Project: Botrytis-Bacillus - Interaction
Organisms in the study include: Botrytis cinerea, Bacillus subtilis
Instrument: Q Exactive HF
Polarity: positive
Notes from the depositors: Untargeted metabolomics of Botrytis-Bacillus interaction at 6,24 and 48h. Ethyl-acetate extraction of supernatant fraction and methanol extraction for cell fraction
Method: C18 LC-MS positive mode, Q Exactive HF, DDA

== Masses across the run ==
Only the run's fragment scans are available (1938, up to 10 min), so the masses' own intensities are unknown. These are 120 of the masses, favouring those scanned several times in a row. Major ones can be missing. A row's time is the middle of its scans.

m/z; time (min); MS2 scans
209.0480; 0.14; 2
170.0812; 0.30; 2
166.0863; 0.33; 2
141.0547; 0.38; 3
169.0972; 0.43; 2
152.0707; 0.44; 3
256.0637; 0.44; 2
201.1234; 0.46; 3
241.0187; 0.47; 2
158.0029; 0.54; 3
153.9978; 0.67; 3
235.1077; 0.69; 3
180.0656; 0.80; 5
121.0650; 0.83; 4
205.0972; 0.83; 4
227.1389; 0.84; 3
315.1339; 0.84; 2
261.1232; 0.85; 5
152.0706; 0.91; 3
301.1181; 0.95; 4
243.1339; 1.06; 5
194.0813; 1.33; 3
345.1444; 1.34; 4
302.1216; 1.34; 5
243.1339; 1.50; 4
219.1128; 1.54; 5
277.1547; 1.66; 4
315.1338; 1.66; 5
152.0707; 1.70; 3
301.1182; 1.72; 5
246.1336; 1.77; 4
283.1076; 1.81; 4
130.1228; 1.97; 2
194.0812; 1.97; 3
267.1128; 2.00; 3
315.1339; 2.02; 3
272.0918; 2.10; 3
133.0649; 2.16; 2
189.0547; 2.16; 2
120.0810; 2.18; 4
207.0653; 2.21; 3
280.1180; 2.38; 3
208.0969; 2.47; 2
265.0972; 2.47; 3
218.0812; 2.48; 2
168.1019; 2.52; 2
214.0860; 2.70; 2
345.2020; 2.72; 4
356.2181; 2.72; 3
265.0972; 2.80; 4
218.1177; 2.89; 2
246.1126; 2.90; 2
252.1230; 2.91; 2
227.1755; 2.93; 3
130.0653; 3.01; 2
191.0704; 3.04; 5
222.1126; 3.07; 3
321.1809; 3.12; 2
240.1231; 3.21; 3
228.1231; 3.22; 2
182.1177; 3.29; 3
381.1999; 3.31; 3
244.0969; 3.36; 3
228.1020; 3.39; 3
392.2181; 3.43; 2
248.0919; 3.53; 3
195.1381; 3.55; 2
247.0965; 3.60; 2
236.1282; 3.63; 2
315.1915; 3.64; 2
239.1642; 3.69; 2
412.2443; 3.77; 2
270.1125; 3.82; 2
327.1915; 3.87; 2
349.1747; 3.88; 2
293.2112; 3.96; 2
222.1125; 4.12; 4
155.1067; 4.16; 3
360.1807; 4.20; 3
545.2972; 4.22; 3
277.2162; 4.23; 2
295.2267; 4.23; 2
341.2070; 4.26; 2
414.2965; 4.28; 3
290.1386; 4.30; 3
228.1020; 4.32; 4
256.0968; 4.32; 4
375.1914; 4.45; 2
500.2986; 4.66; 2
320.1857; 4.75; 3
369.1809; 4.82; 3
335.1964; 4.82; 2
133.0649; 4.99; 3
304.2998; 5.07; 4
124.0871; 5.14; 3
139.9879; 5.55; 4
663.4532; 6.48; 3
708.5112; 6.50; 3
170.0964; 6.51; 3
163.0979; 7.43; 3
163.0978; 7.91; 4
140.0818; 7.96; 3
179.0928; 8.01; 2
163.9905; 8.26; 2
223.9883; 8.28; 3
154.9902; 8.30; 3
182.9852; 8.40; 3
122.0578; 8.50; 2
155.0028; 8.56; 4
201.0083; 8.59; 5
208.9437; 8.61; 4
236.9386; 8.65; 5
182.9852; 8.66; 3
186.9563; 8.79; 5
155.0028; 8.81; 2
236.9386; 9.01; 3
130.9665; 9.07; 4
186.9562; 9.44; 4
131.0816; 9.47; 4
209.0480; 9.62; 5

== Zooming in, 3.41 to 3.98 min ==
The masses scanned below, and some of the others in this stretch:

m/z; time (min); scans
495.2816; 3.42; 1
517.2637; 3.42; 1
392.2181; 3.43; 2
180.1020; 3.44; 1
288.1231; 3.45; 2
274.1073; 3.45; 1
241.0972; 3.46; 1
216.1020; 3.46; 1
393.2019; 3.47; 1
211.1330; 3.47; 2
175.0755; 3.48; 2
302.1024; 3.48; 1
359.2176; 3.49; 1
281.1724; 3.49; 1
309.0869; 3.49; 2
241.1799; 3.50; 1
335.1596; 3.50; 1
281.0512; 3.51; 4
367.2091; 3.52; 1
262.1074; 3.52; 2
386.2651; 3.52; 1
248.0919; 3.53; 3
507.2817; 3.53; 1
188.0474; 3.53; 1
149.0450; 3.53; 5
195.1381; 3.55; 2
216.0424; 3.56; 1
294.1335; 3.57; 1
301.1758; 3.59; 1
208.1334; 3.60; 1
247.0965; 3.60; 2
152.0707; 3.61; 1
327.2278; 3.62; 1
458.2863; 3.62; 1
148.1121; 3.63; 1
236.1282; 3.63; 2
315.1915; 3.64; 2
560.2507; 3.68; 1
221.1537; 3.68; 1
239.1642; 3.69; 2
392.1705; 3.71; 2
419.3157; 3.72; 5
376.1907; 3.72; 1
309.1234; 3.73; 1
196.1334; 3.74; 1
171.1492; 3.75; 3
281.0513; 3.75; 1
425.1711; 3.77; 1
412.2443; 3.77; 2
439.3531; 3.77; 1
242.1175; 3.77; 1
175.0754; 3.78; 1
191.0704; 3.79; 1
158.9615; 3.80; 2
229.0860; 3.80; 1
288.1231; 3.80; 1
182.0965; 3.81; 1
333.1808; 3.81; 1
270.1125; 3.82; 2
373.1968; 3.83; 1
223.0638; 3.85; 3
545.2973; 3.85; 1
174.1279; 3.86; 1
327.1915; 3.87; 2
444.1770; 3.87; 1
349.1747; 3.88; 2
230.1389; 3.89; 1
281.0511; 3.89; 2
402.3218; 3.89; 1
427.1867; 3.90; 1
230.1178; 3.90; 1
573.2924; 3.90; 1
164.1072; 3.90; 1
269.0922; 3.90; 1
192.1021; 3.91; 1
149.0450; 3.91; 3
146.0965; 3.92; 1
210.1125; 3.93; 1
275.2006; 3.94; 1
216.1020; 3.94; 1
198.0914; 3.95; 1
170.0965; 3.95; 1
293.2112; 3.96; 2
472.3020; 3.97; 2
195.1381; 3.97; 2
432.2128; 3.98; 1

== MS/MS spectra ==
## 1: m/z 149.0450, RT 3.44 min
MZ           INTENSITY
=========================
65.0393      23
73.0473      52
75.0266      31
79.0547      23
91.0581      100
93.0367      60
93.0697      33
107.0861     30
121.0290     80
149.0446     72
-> By mass alone: 79.0547 C6H7+.

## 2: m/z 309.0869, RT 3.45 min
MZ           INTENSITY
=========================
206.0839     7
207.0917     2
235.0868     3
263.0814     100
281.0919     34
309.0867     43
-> Precursor loses CO to 281.0919, CH2O2 to 263.0814. Likely Flazin, O=C(O)c1cc2c([nH]c3ccccc32)c(-c2ccc(CO)o2)n1 (C17H12N2O4, [M+H]+). Estimated probability 0.76.
Ranked candidates for C17H12N2O4 [M+H]+: Flazin, O=C(O)c1cc2c([nH]c3ccccc32)c(-c2ccc(CO)o2)n1, p=0.76; other, p=0.24

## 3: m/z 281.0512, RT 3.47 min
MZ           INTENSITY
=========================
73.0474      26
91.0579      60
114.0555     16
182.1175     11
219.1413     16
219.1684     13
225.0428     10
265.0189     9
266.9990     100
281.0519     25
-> Likely siloxane background ion. Estimated probability 0.95.

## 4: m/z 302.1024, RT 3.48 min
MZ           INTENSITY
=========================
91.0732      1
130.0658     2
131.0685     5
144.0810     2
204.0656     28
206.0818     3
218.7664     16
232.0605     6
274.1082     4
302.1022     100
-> Precursor loses CO to 274.1082. Ion formula probably C16H16NO5+. This scan alone may not settle the call. Estimated probability 0.78.

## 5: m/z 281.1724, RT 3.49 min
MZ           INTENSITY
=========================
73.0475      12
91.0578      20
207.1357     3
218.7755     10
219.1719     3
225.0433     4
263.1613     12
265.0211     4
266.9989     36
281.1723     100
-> Likely siloxane background ion. Estimated probability 0.95.

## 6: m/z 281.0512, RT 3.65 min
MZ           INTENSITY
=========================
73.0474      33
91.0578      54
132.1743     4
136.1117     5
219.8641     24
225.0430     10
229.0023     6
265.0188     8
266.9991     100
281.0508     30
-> Likely siloxane background ion. Estimated probability 0.95.

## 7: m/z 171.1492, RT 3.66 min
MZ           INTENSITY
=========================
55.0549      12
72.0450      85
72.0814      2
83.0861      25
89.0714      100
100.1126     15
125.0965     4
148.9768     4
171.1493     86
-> Likely formula C9H18N2O ([M+H]+, ion C9H19N2O+). Estimated probability 0.90.
Ranked candidates for C9H18N2O [M+H]+: 3-Cyclohexyl-1,1-dimethylurea, CN(C)C(=O)NC1CCCCC1, p=0.28; other, p=0.72

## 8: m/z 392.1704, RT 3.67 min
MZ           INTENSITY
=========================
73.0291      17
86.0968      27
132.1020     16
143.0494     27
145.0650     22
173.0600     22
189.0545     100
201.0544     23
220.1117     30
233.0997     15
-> Likely formula C20H25NO7 ([M+H]+, ion C20H26NO7+). Estimated probability 0.83.

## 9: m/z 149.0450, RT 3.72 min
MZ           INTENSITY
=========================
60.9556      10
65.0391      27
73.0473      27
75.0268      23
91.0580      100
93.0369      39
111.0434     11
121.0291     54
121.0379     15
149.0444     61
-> Ion formula probably C5H9O5+. This scan alone may not settle the call. Much of the strong signal is not assigned to this ion.

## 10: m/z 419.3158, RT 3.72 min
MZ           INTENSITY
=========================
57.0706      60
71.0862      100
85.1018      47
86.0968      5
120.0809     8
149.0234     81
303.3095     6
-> Likely formula C26H42O4 ([M+H]+, ion C26H43O4+). Estimated probability 0.97. Likely class: Benzene and substituted derivatives.

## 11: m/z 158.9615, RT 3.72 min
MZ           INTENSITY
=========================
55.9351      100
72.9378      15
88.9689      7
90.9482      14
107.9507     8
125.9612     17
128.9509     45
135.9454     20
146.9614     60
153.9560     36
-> Likely salt cluster ion. Estimated probability 0.80.

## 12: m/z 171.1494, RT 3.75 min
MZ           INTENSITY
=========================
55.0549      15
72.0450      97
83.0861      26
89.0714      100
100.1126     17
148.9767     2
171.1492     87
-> Fragments: 100.1126 C6H14N+, 89.0714 C3H9N2O+, 83.0861 C6H11+, 72.0450 C3H6NO+. Likely formula C9H18N2O ([M+H]+, ion C9H19N2O+). Estimated probability 0.90.
Ranked candidates for C9H18N2O [M+H]+: 3-Cyclohexyl-1,1-dimethylurea, CN(C)C(=O)NC1CCCCC1, p=0.28; other, p=0.72

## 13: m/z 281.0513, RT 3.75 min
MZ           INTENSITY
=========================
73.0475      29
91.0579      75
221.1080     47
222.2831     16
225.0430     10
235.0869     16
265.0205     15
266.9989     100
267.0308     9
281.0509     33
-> Likely siloxane background ion. Estimated probability 0.95.

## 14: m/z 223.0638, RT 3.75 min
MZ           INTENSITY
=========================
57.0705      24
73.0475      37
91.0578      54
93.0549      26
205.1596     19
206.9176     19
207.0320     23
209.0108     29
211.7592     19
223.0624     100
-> Likely siloxane background ion. Estimated probability 0.95.

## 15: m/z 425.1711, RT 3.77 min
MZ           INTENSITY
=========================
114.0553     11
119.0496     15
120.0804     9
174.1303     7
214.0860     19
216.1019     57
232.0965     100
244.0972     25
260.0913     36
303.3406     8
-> Likely formula C23H24N2O6 ([M+H]+, ion C23H25N2O6+). Estimated probability 0.82. Likely class: Carboxylic acids and derivatives.

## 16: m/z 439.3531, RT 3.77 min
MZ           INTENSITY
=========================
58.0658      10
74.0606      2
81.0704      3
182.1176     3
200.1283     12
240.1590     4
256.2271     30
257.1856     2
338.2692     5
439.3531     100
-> Fragment formulas: 256.2271 C15H30NO2+, 200.1283 C10H18NO3+. [M+H]+ of C25H46N2O4; best candidate, uncertain: CC1(C)CC2(CC(C)(C)N1)OC1(CCCCCCCCCCC1)N(CC(O)CO)C2=O. Estimated probability 0.62. Likely class: Azaspirodecane derivatives.
Ranked candidates for C25H46N2O4 [M+H]+: CC1(C)CC2(CC(C)(C)N1)OC1(CCCCCCCCCCC1)N(CC(O)CO)C2=O, p=0.62; other, p=0.38

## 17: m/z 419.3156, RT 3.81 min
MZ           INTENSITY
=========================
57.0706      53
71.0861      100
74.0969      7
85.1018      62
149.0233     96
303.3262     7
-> Likely formula C26H42O4 ([M+H]+, ion C26H43O4+). Estimated probability 0.98. Likely class: Benzene and substituted derivatives.

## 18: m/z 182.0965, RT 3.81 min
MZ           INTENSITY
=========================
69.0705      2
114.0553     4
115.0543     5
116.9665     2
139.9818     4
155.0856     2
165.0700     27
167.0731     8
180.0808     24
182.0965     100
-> Precursor loses NH3 to 165.0700. Peaks explained: 165.0700 C13H9+, 115.0543 C9H7+. Ion formula C13H12N+; adduct and structure open.

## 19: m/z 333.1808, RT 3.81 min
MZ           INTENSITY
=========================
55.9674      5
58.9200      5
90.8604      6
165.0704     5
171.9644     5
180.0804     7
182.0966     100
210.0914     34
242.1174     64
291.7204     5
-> Precursor loses C3H9NO2 to 242.1174. Assigned product ions: 242.1174 C15H16NO2+, 182.0966 C13H12N+. Ion formula probably C18H25N2O4+. Estimated probability 0.66.

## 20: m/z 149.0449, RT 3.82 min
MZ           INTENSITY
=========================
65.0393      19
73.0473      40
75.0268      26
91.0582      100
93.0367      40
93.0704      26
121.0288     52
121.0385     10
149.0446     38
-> Ion formula probably C5H9O5+. This scan alone may not settle the call. Much of the strong signal is not assigned to this ion.

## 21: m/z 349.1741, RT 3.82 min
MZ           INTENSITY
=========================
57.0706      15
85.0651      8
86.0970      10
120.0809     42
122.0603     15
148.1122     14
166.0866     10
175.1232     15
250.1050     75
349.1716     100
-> By mass alone: 166.0866 C9H12NO2+, 148.1122 C10H14N+, 122.0603 C7H8NO+, 120.0809 C8H10N+, 86.0970 C5H12N+.

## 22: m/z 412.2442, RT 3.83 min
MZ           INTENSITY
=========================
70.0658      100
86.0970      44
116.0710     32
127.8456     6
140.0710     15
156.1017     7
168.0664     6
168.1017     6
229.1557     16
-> [M+H]+ of C20H33N3O6; a weak lead is CCCNC(=O)C1OC1C(=O)NC(C(=O)N1CCCC1C(=O)OCC)C(C)CC or something close to it. Estimated probability 0.51. Likely class: Carboxylic acids and derivatives.

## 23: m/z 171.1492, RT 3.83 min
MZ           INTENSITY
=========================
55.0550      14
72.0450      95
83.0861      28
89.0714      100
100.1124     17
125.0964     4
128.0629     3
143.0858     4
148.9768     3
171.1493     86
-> Assigned ions: 89.0714 C3H9N2O+, 83.0861 C6H11+, 72.0450 C3H6NO+. Likely formula C9H18N2O ([M+H]+, ion C9H19N2O+). Estimated probability 0.89.
Ranked candidates for C9H18N2O [M+H]+: 3-Cyclohexyl-1,1-dimethylurea, CN(C)C(=O)NC1CCCCC1, p=0.28; other, p=0.72

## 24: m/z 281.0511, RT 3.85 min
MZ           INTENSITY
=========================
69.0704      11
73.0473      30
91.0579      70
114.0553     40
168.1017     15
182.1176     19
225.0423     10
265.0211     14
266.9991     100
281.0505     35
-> Likely siloxane background ion. Estimated probability 0.95.

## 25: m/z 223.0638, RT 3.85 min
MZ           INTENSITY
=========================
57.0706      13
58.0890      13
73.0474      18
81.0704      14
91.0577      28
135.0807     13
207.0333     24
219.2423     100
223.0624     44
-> Likely siloxane background ion. This scan alone may not settle the call. Estimated probability 0.93.

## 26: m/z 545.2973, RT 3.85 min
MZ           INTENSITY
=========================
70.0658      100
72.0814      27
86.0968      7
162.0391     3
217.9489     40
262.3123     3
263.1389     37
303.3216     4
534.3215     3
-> Peaks explained: 263.1389 C14H19N2O3+, 70.0658 C4H8N+. Likely formula C28H40N4O7 ([M+H]+, ion C28H41N4O7+). Estimated probability 0.83.

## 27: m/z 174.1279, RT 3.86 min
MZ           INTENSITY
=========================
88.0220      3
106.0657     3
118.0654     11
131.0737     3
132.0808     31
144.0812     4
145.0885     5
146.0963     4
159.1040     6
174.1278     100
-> Precursor loses C2H4 to 146.0963, C3H6 to 132.0808, C4H8 to 118.0654. Assigned ions: 132.0808 C9H10N+, 118.0654 C8H8N+. Likely 2,2,4-Trimethyl-1,2-dihydroquinoline, CC1=CC(C)(C)Nc2ccccc21 (C12H15N, [M+H]+). Estimated probability 0.87. Likely class: Quinolines and derivatives.
Ranked candidates for C12H15N [M+H]+: 2,2,4-Trimethyl-1,2-dihydroquinoline, CC1=CC(C)(C)Nc2ccccc21, p=0.87; other, p=0.13

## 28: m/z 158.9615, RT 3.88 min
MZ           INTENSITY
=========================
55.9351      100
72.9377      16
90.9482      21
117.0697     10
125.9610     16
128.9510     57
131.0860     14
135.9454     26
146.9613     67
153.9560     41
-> Likely salt cluster ion. Estimated probability 0.80.

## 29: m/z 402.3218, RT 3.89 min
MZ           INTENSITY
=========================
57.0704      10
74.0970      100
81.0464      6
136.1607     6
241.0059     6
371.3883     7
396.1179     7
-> Assigned ions: 74.0970 C4H12N+, 57.0704 C4H9+. Ion formula probably C22H44NO5+. Estimated probability 0.50.

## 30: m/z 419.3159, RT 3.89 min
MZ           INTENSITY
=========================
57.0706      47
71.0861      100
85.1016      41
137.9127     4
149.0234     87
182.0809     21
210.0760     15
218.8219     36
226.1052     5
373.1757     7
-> Likely formula C26H42O4 ([M+H]+, ion C26H43O4+). Estimated probability 0.95. Likely class: Benzene and substituted derivatives.

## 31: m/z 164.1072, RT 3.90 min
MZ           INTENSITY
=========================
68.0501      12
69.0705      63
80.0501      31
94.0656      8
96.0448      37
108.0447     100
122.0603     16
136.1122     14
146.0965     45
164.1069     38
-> Precursor loses H2O to 146.0965, C3H6 to 122.0603, C4H8 to 108.0447, C5H8 to 96.0448. Likely formula C10H13NO ([M+H]+, ion C10H14NO+). Estimated probability 0.72.
Ranked candidates for C10H13NO [M+H]+: 1-(3-methylbut-2-enyl)pyrrole-2-carbaldehyde, CC(C)=CCn1cccc1C=O, p=0.19; other, p=0.81

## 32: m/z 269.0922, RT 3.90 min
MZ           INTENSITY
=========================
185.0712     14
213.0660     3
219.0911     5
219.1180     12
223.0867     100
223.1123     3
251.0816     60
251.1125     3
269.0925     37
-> Precursor loses H2O to 251.0816, CH2O2 to 223.0867. Assigned product ions: 251.0816 C15H11N2O2+, 223.0867 C14H11N2O+. [M+H]+ of C15H12N2O3; best candidate, uncertain: 4-oxo-4-(9H-pyrido[3,4-b]indol-1-yl)butanoic acid, O=C(O)CCC(=O)c1nccc2c1[nH]c1ccccc12. Estimated probability 0.54.
Ranked candidates for C15H12N2O3 [M+H]+: 4-oxo-4-(9H-pyrido[3,4-b]indol-1-yl)butanoic acid, O=C(O)CCC(=O)c1nccc2c1[nH]c1ccccc12, p=0.54; other, p=0.46

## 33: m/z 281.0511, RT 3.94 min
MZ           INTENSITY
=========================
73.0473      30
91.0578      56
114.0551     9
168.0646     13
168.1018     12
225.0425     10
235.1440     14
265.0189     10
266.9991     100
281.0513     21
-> Likely siloxane background ion. Estimated probability 0.95.

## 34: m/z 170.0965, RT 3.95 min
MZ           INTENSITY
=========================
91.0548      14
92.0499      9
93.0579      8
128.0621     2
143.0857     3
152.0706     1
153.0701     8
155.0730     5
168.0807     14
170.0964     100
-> Precursor loses NH3 to 153.0701, HCN to 143.0857, C6H6 to 92.0499. Ion formula C12H12N+; adduct and structure open. May be an in-source fragment. Estimated probability 1.00.

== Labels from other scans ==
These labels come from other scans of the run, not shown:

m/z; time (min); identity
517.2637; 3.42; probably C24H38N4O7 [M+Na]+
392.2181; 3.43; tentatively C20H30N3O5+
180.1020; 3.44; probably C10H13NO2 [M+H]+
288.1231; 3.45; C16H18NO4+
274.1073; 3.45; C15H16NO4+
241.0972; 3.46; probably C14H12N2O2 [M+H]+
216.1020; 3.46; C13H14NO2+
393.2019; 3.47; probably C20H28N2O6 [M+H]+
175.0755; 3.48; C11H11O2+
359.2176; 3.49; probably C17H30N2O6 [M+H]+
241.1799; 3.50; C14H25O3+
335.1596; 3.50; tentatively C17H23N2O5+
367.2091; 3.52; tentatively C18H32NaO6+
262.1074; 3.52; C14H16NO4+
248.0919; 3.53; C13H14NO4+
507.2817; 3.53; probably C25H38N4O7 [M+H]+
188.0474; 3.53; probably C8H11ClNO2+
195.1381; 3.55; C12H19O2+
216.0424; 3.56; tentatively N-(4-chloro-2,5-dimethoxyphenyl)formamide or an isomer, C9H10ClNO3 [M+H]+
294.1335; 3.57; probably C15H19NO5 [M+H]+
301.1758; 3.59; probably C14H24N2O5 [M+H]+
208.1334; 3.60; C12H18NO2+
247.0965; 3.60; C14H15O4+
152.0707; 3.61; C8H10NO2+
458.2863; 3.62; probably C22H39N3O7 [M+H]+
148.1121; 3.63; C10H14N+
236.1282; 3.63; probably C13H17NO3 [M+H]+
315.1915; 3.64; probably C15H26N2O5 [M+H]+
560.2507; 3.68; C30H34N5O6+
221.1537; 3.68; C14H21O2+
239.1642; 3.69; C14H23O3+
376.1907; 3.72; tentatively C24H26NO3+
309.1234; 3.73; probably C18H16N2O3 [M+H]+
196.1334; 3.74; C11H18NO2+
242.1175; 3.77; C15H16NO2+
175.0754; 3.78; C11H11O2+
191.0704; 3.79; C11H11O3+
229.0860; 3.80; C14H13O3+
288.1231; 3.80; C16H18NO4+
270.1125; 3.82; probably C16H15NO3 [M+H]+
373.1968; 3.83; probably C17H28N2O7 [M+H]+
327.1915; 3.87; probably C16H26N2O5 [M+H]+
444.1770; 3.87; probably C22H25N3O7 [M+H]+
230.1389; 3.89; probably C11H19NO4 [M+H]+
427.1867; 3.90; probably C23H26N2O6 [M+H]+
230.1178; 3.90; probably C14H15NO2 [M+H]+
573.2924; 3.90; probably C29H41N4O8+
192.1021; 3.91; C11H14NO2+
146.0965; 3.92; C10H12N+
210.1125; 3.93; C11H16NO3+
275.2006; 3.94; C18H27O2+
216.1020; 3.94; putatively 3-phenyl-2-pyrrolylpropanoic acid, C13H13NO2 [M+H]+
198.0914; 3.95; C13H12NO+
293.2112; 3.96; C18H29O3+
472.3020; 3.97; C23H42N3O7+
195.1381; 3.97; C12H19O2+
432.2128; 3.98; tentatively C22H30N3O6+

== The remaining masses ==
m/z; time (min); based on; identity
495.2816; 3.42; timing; probably [M+H]+ of the molecule that gives 517.2637 (C24H38N4O7)
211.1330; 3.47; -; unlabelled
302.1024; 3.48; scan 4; tentatively C16H16NO5+
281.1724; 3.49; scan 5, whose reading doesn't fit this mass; unlabelled
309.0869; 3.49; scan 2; likely Flazin, C17H12N2O4 [M+H]+
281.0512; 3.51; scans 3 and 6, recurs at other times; probably a siloxane background ion (perhaps background, or a peak's tail)
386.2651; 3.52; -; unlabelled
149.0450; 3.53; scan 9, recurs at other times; tentatively C5H9O5+ (the spectrum may be mixed) (perhaps background, or a peak's tail)
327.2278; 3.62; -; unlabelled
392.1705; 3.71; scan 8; probably C20H25NO7 [M+H]+
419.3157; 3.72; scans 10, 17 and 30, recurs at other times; probably C26H42O4 [M+H]+ (perhaps background, or a peak's tail)
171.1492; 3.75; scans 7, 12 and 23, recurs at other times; probably C9H18N2O [M+H]+ (perhaps background, or a peak's tail)
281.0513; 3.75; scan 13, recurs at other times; probably a siloxane background ion (perhaps background, or a peak's tail)
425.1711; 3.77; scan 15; probably C23H24N2O6 [M+H]+
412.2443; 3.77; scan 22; tentatively CCCNC(=O)C1OC1C(=O)NC(C(=O)N1CCCC1C(=O)OCC)C(C)CC or an isomer, C20H33N3O6 [M+H]+
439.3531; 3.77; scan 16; tentatively CC1(C)CC2(CC(C)(C)N1)OC1(CCCCCCCCCCC1)N(CC(O)CO)C2=O, C25H46N2O4 [M+H]+, usually a lab contaminant
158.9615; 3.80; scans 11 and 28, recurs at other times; probably a salt cluster ion (perhaps background, or a peak's tail)
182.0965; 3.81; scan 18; probably C13H12N+
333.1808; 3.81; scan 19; tentatively C18H25N2O4+
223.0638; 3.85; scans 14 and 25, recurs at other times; probably a siloxane background ion (perhaps background, or a peak's tail)
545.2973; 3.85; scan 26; probably C28H40N4O7 [M+H]+
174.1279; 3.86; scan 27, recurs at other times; likely 2,2,4-Trimethyl-1,2-dihydroquinoline, C12H15N [M+H]+, usually a lab contaminant (perhaps background, or a peak's tail)
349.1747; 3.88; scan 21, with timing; probably [M+Na]+ of the molecule that gives 327.1915 (C16H26N2O5)
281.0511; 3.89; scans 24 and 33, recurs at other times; probably a siloxane background ion (perhaps background, or a peak's tail)
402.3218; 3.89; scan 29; tentatively C22H44NO5+
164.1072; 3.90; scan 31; probably C10H13NO [M+H]+
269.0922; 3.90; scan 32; tentatively 4-oxo-4-(9H-pyrido[3,4-b]indol-1-yl)butanoic acid, C15H12N2O3 [M+H]+
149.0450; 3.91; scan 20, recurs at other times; tentatively C5H9O5+ (the spectrum may be mixed) (perhaps background, or a peak's tail)
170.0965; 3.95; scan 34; C12H12N+

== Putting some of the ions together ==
- At 3.42 min, 2 masses probably come from one molecule, C24H38N4O7: 517.2637 [M+Na]+ and 495.2816 [M+H]+.
- At 3.87 min, 2 masses probably come from one molecule, C16H26N2O5: 327.1915 [M+H]+ and 349.1747 [M+Na]+.